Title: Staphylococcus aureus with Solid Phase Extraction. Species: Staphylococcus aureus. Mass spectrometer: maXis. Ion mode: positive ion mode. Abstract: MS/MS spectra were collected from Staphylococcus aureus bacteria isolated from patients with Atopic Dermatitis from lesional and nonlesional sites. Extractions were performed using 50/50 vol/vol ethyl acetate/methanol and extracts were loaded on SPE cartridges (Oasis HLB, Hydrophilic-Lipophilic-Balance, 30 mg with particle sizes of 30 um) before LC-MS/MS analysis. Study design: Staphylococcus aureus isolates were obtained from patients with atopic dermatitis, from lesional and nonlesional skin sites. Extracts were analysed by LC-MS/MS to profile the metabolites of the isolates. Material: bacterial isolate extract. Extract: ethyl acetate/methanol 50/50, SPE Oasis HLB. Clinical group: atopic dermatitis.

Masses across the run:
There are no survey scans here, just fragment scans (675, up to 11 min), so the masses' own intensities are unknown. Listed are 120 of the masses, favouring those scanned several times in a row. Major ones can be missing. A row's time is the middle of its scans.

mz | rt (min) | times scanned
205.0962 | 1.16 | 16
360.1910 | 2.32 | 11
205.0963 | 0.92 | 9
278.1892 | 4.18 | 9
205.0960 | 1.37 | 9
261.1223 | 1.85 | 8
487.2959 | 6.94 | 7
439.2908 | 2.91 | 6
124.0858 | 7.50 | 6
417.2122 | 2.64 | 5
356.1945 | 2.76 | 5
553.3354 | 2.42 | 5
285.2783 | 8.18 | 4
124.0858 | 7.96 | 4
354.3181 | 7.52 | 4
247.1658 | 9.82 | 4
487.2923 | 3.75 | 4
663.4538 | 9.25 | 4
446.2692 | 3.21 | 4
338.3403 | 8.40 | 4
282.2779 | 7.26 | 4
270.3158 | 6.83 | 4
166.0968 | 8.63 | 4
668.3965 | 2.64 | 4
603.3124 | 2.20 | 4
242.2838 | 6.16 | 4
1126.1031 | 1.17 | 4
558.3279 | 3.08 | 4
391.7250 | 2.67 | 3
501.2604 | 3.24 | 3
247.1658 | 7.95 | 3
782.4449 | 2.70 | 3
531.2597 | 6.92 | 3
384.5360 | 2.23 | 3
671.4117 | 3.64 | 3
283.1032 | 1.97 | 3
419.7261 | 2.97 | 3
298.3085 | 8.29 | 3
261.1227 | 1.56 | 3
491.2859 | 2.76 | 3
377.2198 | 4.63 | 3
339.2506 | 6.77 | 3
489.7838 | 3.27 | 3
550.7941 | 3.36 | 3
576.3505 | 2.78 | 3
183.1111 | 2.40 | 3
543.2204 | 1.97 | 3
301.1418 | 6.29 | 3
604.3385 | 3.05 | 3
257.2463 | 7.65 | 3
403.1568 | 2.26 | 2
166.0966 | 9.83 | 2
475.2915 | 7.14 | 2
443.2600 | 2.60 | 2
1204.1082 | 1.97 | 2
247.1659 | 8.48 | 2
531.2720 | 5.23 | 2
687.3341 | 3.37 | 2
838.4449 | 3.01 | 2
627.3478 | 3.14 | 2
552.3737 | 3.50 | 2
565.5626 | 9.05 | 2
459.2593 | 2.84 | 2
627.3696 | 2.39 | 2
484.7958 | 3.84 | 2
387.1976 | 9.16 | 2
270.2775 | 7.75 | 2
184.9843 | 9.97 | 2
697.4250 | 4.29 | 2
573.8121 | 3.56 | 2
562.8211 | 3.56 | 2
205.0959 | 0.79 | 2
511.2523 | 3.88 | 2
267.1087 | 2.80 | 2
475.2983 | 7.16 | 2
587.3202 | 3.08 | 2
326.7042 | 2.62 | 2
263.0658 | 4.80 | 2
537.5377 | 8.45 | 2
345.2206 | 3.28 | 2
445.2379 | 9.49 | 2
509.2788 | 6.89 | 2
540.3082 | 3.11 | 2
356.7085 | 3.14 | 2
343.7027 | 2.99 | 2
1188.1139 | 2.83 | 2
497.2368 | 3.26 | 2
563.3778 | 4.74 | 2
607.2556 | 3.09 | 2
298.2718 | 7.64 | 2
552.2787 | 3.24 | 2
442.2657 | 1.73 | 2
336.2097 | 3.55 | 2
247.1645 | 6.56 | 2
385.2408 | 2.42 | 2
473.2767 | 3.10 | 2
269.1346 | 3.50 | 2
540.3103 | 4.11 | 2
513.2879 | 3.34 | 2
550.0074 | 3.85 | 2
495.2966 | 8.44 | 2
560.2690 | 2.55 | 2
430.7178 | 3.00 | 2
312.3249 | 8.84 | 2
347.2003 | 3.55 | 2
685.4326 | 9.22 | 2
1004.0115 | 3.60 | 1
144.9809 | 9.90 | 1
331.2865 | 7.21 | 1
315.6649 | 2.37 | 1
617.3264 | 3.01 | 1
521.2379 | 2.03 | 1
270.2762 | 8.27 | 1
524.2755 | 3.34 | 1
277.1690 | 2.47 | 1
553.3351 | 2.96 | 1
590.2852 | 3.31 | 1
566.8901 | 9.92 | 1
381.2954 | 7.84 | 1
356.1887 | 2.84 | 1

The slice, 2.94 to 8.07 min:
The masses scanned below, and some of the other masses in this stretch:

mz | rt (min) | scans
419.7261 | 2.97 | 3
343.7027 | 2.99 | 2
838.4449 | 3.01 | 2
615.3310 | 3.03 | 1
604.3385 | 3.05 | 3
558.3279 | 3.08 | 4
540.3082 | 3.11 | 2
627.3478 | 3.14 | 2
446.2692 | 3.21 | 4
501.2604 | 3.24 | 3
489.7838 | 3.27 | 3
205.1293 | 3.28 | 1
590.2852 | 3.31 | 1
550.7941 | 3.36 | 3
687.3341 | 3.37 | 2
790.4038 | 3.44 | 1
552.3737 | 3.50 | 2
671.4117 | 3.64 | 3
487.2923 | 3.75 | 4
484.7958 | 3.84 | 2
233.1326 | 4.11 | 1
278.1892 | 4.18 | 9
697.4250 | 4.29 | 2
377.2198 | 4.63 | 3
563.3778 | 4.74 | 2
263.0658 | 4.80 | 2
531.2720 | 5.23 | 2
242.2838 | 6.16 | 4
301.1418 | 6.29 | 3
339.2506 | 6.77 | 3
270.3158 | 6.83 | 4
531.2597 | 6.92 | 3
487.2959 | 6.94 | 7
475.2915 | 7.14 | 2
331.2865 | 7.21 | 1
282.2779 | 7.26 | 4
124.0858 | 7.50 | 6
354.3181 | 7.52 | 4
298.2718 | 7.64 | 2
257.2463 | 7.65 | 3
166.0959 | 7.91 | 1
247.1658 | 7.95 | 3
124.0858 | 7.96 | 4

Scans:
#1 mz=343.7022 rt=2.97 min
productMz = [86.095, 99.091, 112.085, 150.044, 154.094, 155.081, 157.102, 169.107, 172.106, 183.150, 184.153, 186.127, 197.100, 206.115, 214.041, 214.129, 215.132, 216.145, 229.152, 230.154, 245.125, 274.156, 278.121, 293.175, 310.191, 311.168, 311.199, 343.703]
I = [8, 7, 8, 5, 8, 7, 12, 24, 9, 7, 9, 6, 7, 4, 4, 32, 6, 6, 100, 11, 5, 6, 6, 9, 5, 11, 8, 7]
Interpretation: Low-mass fragments fit 99.091 C5H11N2+, 86.095 C5H12N+. No formula scored well. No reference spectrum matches.

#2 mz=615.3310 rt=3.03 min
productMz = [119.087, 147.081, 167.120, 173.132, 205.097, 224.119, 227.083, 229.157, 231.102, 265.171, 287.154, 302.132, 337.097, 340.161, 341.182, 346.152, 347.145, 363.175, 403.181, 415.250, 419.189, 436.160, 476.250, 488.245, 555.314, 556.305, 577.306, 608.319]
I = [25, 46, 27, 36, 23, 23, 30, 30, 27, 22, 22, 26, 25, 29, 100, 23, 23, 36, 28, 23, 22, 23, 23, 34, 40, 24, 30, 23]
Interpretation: Neutral losses: C2H4O2 to 555.314. No formula scored well. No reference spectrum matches.

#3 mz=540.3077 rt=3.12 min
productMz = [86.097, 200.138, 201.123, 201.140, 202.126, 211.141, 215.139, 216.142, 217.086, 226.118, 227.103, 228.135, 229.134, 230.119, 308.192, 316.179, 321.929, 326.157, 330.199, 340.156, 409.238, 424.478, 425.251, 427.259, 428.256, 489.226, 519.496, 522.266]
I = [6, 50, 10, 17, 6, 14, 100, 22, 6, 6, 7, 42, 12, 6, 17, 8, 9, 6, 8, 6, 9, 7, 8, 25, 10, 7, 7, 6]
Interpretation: Low-mass fragments fit 86.097 C5H12N+. No formula scored well. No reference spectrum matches.

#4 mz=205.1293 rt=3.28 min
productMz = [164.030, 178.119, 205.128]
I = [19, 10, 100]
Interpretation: Tentative composition C10H18N2NaO+. A better scan would help confirm this.

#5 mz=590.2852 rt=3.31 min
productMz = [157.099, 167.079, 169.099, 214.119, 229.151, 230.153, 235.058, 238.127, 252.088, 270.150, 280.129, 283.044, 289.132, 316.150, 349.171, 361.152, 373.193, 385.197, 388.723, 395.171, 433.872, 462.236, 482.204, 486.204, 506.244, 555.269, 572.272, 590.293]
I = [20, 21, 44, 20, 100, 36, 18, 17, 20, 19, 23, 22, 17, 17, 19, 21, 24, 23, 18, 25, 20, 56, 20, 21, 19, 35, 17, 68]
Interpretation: Neutral losses: H2O to 572.272. Tentative formulas, best first: C33H40N3O7+ 0.10. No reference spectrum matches.

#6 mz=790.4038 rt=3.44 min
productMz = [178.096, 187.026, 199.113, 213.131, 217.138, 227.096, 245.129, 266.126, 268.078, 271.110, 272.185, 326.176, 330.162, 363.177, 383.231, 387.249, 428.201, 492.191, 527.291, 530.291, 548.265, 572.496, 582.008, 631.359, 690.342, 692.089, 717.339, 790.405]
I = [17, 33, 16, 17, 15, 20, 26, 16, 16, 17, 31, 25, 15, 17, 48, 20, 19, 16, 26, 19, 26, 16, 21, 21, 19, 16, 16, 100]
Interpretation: Tentative composition C41H56N7O9+. A better scan would help confirm this.
Possible structures for C41H55N7O9 [M+H]+ (probability): CCC(C)C(NC(=O)C1CCCN1C(=O)CNC(=O)C1CCCN1C(=O)C(Cc1ccccc1)NC(=O)C1CCCN1C(=O)C(N)Cc1ccc(O)cc1)C(=O)O, p=0.27 | CCC(C)C(NC(=O)C1CCCN1C(=O)C(Cc1ccccc1)NC(=O)C1CCCN1C(=O)CNC(=O)C1CCCN1C(=O)C(N)Cc1ccc(O)cc1)C(=O)O, p=0.10 | not listed, p=0.63
Peak formulas, by exact mass: m/z 178.096 C9H12N3O+ | m/z 217.138 C7H17N6O2+ | m/z 717.339 C39H49N4O9+ (C2H7N3 lost) | m/z 790.405 precursor

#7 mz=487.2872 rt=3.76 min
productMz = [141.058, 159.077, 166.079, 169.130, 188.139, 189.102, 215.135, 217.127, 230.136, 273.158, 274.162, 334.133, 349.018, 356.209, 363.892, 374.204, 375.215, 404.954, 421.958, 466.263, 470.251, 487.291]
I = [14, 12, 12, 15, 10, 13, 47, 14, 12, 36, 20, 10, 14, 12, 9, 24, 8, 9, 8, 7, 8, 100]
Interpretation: Ion C26H39N4O5+, likely [M+H]+ of C26H38N4O5; structure open. A better scan would help confirm this.
Peak formulas, by exact mass: m/z 159.077 C6H11N2O3+ | m/z 188.139 C8H18N3O2+ | m/z 189.102 C11H13N2O+ | m/z 217.127 C8H17N4O3+ | m/z 273.158 C16H21N2O2+ | m/z 274.162 C13H24NO5+ | m/z 356.209 C24H26N3+ | m/z 374.204 C20H28N3O4+ | m/z 487.291 precursor

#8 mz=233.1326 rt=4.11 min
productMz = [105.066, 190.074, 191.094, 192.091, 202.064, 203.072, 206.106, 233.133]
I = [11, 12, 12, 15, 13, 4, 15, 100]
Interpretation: Tentative composition C18H17+. A better scan would help confirm this.

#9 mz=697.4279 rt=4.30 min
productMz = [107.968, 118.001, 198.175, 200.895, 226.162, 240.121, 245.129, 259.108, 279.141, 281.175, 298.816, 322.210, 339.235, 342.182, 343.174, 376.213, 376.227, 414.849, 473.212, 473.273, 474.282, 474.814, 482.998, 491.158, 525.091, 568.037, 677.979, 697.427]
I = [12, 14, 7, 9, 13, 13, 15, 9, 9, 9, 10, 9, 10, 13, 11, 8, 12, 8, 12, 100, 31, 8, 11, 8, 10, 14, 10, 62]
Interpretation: Ion C37H57N6O7+, likely [M+H]+ of C37H56N6O7; structure open. A better scan would help confirm this.
Peak formulas, by exact mass: m/z 376.227 C25H30NO2+ | m/z 473.212 C22H29N6O6+ | m/z 697.427 precursor

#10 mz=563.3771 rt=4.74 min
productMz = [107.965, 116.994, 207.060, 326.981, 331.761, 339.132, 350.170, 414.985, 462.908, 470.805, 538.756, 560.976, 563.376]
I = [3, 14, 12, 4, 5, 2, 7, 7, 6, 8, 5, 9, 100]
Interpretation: Tentative composition C27H56NaO10+. This ion alone may not settle the call.

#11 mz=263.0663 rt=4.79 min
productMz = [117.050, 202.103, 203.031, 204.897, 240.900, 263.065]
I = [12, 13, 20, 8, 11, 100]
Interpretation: Tentative composition C15H12NaO3+. This ion alone may not settle the call.

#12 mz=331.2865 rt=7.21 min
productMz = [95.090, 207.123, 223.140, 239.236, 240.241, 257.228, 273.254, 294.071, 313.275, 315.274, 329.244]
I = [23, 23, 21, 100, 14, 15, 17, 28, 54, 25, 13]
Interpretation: Ion C19H39O4+, likely [M+H]+ of C19H38O4; structure open.

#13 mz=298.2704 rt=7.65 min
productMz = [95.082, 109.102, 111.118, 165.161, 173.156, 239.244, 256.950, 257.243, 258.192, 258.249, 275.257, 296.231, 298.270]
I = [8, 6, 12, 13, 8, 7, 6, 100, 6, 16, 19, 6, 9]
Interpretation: Tentative composition C18H36NO2+. A better scan would help confirm this. Much of the strong signal is not assigned to this ion.

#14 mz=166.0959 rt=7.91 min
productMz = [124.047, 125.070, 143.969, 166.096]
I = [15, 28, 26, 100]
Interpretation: Tentative composition C8H12N3O+. A better scan would help confirm this.

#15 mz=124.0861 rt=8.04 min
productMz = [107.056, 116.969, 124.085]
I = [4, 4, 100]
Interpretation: Tentative composition C6H10N3+. A better scan would help confirm this.

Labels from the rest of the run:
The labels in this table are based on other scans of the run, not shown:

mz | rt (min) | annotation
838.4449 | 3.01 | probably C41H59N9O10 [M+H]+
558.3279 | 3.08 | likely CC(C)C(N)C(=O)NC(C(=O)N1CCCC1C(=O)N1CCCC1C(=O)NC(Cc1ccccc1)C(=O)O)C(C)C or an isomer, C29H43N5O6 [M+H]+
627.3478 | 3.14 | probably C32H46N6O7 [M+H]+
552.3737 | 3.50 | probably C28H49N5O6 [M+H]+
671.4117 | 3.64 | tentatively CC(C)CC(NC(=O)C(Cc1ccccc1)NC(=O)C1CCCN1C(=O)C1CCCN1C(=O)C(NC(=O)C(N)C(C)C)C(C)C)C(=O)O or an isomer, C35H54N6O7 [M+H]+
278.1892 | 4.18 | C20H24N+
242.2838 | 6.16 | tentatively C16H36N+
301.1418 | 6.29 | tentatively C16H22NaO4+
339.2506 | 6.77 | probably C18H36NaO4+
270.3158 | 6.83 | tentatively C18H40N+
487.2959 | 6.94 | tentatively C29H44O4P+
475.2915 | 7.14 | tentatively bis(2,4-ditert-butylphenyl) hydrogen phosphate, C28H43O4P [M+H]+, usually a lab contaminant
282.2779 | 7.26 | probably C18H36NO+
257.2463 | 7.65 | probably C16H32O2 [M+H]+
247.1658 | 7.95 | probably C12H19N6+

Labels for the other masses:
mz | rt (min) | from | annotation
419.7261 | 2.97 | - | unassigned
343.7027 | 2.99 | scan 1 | unassigned
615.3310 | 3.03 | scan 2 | unassigned
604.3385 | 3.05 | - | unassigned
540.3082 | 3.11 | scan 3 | unassigned
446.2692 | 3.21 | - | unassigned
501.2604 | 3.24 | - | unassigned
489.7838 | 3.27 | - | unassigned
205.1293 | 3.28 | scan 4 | tentatively C10H18N2NaO+
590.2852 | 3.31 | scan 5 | unassigned
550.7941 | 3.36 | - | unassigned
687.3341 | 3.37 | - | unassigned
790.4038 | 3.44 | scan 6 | tentatively C41H56N7O9+
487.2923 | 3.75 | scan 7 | probably C26H38N4O5 [M+H]+
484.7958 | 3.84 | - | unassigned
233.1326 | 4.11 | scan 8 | tentatively C18H17+
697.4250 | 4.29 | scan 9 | probably C37H56N6O7 [M+H]+
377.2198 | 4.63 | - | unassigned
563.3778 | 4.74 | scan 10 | tentatively C27H56NaO10+
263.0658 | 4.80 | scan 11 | tentatively C15H12NaO3+
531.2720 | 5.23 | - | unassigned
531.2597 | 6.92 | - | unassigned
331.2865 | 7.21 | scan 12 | probably C19H38O4 [M+H]+
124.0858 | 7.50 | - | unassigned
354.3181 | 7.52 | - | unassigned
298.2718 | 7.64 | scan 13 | tentatively C18H36NO2+ (the spectrum may be mixed)
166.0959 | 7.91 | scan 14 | tentatively C8H12N3O+
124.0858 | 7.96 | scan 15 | tentatively C6H10N3+